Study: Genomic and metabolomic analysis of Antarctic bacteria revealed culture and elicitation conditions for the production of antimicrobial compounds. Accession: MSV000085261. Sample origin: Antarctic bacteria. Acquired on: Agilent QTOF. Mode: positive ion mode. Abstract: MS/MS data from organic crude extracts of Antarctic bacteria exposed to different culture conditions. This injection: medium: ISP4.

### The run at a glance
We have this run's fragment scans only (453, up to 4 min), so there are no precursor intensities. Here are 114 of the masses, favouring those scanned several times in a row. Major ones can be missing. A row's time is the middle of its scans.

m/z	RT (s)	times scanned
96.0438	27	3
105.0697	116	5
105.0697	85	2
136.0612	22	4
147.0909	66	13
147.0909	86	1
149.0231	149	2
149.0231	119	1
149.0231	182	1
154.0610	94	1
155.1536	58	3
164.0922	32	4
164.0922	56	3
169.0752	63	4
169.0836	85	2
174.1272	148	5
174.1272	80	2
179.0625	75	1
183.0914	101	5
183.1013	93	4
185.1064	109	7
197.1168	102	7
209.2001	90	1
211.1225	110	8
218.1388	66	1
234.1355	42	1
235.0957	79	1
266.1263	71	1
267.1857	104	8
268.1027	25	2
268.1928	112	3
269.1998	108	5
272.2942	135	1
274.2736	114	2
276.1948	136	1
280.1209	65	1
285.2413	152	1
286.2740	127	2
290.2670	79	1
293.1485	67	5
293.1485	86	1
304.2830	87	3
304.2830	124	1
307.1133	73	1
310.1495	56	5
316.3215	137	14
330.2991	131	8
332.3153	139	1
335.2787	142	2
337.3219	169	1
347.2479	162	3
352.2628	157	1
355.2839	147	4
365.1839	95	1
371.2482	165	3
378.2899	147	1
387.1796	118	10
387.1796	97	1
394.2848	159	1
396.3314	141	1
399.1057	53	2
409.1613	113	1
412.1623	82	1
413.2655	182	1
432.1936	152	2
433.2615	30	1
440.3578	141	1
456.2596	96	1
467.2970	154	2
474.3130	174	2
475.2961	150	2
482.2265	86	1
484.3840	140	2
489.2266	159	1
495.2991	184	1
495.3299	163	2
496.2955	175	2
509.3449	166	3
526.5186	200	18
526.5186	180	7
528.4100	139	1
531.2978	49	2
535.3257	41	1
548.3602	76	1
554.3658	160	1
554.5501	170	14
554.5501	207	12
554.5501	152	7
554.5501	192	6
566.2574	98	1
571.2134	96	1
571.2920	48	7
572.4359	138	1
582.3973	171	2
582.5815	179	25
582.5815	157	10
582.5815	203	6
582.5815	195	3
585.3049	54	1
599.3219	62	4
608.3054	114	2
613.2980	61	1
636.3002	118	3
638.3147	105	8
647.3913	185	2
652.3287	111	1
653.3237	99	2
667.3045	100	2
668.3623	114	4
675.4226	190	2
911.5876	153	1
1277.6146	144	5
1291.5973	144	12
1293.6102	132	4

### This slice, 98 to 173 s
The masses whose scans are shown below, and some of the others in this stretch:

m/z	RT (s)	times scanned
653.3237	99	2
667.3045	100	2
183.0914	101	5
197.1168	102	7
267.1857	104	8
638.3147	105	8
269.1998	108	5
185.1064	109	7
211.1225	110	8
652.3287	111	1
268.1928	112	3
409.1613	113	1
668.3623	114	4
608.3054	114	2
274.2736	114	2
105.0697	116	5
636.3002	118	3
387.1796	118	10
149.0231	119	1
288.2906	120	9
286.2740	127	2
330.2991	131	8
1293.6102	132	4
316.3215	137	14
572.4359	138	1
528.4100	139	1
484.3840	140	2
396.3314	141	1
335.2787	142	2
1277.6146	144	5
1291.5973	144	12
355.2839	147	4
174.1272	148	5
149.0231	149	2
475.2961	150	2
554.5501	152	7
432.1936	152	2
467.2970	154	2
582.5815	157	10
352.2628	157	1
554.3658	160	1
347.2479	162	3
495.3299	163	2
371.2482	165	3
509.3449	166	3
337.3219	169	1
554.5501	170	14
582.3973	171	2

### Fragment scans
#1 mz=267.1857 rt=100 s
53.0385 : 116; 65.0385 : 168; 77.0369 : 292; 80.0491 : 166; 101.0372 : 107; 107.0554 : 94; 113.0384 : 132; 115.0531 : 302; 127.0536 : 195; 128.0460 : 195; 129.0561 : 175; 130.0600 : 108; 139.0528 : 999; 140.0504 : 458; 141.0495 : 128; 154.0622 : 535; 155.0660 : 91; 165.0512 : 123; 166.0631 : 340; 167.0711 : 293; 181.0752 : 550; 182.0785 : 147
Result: Probably not a sample metabolite as such: calcium adduct ion, CaC14H29NO+.

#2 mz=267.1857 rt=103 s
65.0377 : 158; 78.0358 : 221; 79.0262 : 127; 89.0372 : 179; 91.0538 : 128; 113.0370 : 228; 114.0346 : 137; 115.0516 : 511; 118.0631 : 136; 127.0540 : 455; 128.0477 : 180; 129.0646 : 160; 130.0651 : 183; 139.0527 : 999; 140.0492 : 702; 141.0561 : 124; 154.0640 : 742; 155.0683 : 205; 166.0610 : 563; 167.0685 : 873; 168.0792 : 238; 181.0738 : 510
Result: Probably not a sample metabolite as such: calcium adduct ion, CaC14H29NO+.

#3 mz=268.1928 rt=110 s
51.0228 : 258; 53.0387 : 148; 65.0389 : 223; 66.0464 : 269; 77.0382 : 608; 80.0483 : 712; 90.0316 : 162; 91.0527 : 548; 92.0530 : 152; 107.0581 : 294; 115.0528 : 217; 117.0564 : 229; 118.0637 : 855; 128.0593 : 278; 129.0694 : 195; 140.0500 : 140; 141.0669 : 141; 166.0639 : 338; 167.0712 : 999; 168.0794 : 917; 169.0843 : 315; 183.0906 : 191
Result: Small ions: 65.0389 C5H5+, 53.0387 C4H5+.

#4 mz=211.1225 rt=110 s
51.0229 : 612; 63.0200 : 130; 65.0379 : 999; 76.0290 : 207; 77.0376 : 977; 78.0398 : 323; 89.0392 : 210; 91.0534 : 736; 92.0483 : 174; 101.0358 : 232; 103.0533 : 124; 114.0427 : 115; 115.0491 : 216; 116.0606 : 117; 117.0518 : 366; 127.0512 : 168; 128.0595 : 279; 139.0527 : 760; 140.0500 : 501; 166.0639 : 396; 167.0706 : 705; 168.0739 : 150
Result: Likely formula C14H14N2 ([M+H]+, ion C14H15N2+).
Fragment ions:
166.0639 = C12H8N+ loss of C2H7N
140.0500 = C10H6N+ loss of C4H9N
139.0527 = C11H7+ loss of C3H8N2
103.0533 = C8H7+ loss of C6H8N2
92.0483 = C6H6N+ loss of C8H9N
91.0534 = C7H7+ loss of C7H8N2
89.0392 = C7H5+ loss of C7H10N2
77.0376 = C6H5+ loss of C8H10N2
65.0379 = C5H5+ loss of C9H10N2
51.0229 = C4H3+ loss of C10H12N2
Ranked candidates for C14H14N2 [M+H]+:
7% N,N-diphenylaziridin-1-amine, c1ccc(N(c2ccccc2)N2CC2)cc1
5% 2-ethenyl-1,1-diphenylhydrazine, C=CNN(c1ccccc1)c1ccccc1
88% something else

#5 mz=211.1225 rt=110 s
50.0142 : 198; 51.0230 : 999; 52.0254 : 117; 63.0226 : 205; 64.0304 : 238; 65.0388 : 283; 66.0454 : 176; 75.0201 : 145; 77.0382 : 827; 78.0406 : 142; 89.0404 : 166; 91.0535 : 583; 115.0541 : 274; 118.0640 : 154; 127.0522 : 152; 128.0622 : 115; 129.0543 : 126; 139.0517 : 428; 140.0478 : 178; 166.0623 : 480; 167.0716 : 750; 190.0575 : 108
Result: Likely formula C14H14N2 ([M+H]+, ion C14H15N2+).
Fragment ions:
140.0478 = C10H6N+ loss of C4H9N
127.0522 = C10H7+ loss of C4H8N2
118.0640 = C8H8N+ loss of C6H7N
115.0541 = C9H7+ loss of C5H8N2
91.0535 = C7H7+ loss of C7H8N2
77.0382 = C6H5+ loss of C8H10N2
65.0388 = C5H5+ loss of C9H10N2
63.0226 = C5H3+ loss of C9H12N2
51.0230 = C4H3+ loss of C10H12N2
Ranked candidates for C14H14N2 [M+H]+:
7% N,N-diphenylaziridin-1-amine, c1ccc(N(c2ccccc2)N2CC2)cc1
5% 2-ethenyl-1,1-diphenylhydrazine, C=CNN(c1ccccc1)c1ccccc1
88% something else

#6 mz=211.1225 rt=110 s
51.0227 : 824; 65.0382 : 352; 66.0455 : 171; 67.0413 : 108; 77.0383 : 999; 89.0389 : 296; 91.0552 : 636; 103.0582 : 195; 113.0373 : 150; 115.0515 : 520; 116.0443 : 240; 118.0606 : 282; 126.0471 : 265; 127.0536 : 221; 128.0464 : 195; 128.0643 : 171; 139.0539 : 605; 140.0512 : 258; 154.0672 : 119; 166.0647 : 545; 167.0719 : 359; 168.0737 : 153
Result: Likely formula C14H14N2 ([M+H]+, ion C14H15N2+).
Fragment ions:
166.0647 = C12H8N+ loss of C2H7N
139.0539 = C11H7+ loss of C3H8N2
127.0536 = C10H7+ loss of C4H8N2
113.0373 = C9H5+ loss of C5H10N2
91.0552 = C7H7+ loss of C7H8N2
89.0389 = C7H5+ loss of C7H10N2
77.0383 = C6H5+ loss of C8H10N2
65.0382 = C5H5+ loss of C9H10N2
51.0227 = C4H3+ loss of C10H12N2
Ranked candidates for C14H14N2 [M+H]+:
7% N,N-diphenylaziridin-1-amine, c1ccc(N(c2ccccc2)N2CC2)cc1
5% 2-ethenyl-1,1-diphenylhydrazine, C=CNN(c1ccccc1)c1ccccc1
88% something else

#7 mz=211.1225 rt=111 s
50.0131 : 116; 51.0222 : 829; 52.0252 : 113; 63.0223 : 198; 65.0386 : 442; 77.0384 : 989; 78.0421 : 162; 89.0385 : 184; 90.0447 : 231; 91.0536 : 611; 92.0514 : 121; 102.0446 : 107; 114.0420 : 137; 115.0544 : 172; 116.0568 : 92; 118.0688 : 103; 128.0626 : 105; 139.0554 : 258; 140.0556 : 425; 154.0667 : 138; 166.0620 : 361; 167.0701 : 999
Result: Likely formula C14H14N2 ([M+H]+, ion C14H15N2+).
Fragment ions:
139.0554 = C11H7+ loss of C3H8N2
115.0544 = C9H7+ loss of C5H8N2
91.0536 = C7H7+ loss of C7H8N2
89.0385 = C7H5+ loss of C7H10N2
77.0384 = C6H5+ loss of C8H10N2
65.0386 = C5H5+ loss of C9H10N2
63.0223 = C5H3+ loss of C9H12N2
51.0222 = C4H3+ loss of C10H12N2
Ranked candidates for C14H14N2 [M+H]+:
7% N,N-diphenylaziridin-1-amine, c1ccc(N(c2ccccc2)N2CC2)cc1
5% 2-ethenyl-1,1-diphenylhydrazine, C=CNN(c1ccccc1)c1ccccc1
88% something else

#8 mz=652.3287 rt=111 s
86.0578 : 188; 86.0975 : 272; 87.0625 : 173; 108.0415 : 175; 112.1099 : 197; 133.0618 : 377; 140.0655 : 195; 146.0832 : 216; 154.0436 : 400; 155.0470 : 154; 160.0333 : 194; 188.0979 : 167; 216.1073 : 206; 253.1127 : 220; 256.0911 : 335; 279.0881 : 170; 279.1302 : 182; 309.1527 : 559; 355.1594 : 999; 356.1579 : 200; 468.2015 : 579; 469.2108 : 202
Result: Small ions: 86.0975 C5H12N+. Commonly read as 86.0975 (leucine or isoleucine immonium), though other structures fit.

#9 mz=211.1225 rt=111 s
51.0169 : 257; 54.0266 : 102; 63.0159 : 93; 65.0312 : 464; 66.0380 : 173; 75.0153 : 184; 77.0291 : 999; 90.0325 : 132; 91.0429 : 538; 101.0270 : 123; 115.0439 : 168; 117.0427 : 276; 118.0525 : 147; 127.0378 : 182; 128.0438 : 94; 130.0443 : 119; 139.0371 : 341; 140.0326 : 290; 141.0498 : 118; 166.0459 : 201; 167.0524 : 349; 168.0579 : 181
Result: Tentative composition C14H15N2+. This scan alone may not settle the call. Some main peaks are unassigned, so the spectrum may be mixed.

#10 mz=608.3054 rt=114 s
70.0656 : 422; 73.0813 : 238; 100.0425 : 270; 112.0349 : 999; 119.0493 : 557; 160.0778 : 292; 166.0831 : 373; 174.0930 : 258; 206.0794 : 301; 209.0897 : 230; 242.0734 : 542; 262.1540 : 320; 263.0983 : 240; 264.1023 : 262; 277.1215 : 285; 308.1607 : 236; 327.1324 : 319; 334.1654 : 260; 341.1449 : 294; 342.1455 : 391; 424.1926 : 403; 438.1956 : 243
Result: Small ions: 70.0656 C4H8N+. Commonly read as 70.0656 (proline immonium), though other structures fit.

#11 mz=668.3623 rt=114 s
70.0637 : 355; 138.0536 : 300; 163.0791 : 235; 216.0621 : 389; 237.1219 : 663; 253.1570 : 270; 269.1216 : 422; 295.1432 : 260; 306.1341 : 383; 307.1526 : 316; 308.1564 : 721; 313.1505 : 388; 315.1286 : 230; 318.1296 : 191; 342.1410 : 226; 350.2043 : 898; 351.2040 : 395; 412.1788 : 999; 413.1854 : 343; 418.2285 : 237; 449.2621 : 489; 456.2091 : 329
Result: Small ions: 70.0637 C4H8N+. Commonly read as 70.0637 (proline immonium), though other structures fit. Tentative formulas, best first: C34H54NO12+, score 0.16.

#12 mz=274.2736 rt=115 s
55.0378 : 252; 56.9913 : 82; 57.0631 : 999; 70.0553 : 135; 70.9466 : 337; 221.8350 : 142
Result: Composition C16H36NO2+; not identified further. This scan alone may not settle the call. Some main peaks are unassigned, so the spectrum may be mixed.

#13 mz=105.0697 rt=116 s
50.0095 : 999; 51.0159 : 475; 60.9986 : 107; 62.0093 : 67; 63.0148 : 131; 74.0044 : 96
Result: Composition C8H9+; not identified further. Some main peaks are unassigned, so the spectrum may be mixed.

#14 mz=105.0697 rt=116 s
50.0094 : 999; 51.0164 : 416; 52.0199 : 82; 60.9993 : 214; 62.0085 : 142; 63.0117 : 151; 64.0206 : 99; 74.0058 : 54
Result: Composition C8H9+; not identified further. Some main peaks are unassigned, so the spectrum may be mixed.

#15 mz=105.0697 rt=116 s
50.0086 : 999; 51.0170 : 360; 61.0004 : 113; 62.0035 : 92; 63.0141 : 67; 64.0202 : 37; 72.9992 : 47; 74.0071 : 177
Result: Composition C8H9+; not identified further. Some main peaks are unassigned, so the spectrum may be mixed.

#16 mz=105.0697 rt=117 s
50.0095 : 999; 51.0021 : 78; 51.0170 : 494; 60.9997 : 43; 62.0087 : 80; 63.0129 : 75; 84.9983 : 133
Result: Composition C8H9+; not identified further. Some main peaks are unassigned, so the spectrum may be mixed.

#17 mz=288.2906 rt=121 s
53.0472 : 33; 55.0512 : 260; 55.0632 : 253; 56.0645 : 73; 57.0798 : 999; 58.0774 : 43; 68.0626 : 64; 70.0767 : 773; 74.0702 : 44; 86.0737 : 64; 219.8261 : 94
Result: Tentative composition C17H38NO2+. This scan alone may not settle the call. Some main peaks are unassigned, so the spectrum may be mixed.

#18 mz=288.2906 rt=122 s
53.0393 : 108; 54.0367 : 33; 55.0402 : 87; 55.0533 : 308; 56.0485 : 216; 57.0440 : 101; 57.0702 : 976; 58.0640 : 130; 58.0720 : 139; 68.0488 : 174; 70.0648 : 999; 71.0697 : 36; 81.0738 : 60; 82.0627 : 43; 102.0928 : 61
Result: Tentative composition C17H38NO2+.
Fragment ions:
57.0702 = C4H9+
55.0533 = C4H7+
53.0393 = C4H5+

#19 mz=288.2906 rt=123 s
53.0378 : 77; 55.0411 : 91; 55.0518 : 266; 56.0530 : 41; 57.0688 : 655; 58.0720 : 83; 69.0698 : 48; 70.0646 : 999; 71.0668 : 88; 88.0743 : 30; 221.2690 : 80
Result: Tentative composition C17H38NO2+.
Fragment ions:
70.0646 = C4H8N+
69.0698 = C5H9+
57.0688 = C4H9+
53.0378 = C4H5+
Ranked candidates for C17H34O2 [M+NH4]+:
14% Isopropyl myristate, CCCCCCCCCCCCCC(=O)OC(C)C
5% Ethyl pentadecanoate, CCCCCCCCCCCCCCC(=O)OCC
4% Nonyl octanoate, CCCCCCCCCOC(=O)CCCCCCC
77% something else

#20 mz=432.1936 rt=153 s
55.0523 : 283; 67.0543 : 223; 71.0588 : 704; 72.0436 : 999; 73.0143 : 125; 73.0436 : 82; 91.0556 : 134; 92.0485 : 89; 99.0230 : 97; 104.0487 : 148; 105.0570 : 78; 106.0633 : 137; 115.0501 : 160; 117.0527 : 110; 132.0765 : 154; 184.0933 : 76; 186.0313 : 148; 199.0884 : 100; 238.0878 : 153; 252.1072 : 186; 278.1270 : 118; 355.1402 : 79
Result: Small ions: 117.0527 C5H9O3+, 72.0436 C3H6NO+, 71.0588 C3H7N2+, 67.0543 C5H7+.

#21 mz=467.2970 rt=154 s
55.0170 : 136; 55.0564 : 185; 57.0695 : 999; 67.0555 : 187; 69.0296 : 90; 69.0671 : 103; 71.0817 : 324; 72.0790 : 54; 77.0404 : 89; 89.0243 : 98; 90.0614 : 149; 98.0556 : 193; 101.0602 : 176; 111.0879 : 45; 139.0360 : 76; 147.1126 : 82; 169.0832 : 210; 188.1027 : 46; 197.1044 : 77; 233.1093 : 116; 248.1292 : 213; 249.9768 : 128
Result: Small ions: 72.0790 C4H10N+, 67.0555 C5H7+, 57.0695 C4H9+, 55.0170 C3H3O+.

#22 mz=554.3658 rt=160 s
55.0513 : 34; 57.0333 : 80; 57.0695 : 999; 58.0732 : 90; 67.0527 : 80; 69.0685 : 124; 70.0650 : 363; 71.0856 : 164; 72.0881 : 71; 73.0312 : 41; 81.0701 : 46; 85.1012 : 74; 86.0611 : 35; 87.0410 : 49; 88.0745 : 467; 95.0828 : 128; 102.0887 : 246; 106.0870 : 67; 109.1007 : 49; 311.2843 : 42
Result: Small ions: 106.0870 C4H12NO2+, 88.0745 C4H10NO+, 85.1012 C6H13+, 71.0856 C5H11+, 70.0650 C4H8N+, 69.0685 C5H9+, 57.0695 C4H9+, 57.0333 C3H5O+. Commonly read as 70.0650 (proline immonium), though other structures fit.

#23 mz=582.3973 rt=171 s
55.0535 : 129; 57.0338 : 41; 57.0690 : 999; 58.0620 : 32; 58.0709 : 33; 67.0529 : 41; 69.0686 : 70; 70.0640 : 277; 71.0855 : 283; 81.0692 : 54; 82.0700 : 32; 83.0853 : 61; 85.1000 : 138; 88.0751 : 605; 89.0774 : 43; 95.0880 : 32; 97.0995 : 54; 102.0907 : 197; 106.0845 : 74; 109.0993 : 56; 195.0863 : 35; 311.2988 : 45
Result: Small ions: 106.0845 C4H12NO2+, 97.0995 C7H13+, 88.0751 C4H10NO+, 85.1000 C6H13+, 83.0853 C6H11+, 71.0855 C5H11+, 70.0640 C4H8N+, 69.0686 C5H9+, 57.0690 C4H9+, 55.0535 C4H7+. Commonly read as 70.0640 (proline immonium), though other structures fit. Tentative formulas, best first: C32H56NO8+, score 0.41.

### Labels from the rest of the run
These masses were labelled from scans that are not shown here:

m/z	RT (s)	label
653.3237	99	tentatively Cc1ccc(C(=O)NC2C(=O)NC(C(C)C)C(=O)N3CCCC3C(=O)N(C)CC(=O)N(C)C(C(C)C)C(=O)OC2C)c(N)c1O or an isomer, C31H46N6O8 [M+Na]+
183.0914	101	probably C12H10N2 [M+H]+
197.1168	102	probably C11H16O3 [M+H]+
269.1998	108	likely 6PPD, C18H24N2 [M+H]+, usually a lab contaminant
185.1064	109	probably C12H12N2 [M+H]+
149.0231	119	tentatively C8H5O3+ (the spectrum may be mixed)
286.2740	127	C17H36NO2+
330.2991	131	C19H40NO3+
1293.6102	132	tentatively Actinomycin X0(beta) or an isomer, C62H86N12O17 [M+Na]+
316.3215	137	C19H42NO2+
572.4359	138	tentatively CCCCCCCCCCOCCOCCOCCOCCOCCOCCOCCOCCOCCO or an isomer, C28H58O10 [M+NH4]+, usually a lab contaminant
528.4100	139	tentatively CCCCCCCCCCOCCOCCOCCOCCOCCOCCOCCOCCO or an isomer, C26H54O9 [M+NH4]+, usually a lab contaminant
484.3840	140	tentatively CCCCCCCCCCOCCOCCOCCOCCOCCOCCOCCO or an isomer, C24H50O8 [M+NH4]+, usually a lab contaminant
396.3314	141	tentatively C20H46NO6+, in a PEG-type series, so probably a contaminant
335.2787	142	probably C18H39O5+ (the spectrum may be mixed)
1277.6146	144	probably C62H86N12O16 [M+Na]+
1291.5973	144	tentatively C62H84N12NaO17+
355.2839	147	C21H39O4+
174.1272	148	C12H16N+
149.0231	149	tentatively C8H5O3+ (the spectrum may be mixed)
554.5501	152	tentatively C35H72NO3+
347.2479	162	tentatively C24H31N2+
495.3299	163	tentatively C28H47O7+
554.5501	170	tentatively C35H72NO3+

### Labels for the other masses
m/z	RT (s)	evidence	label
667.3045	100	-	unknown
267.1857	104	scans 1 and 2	probably a calcium adduct ion
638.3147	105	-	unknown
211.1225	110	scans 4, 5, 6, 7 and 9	probably C14H14N2 [M+H]+
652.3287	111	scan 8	unknown
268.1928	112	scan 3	unknown
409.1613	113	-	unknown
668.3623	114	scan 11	unknown
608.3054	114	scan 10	unknown
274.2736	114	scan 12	probably C16H36NO2+ (the spectrum may be mixed)
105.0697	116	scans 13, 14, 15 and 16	probably C8H9+ (the spectrum may be mixed)
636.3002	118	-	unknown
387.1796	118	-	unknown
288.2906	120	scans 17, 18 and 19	tentatively C17H38NO2+ (the spectrum may be mixed)
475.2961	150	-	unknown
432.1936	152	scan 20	unknown
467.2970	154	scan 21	unknown
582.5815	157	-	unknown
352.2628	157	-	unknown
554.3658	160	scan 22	unknown
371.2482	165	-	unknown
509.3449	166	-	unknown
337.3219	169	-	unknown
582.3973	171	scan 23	unknown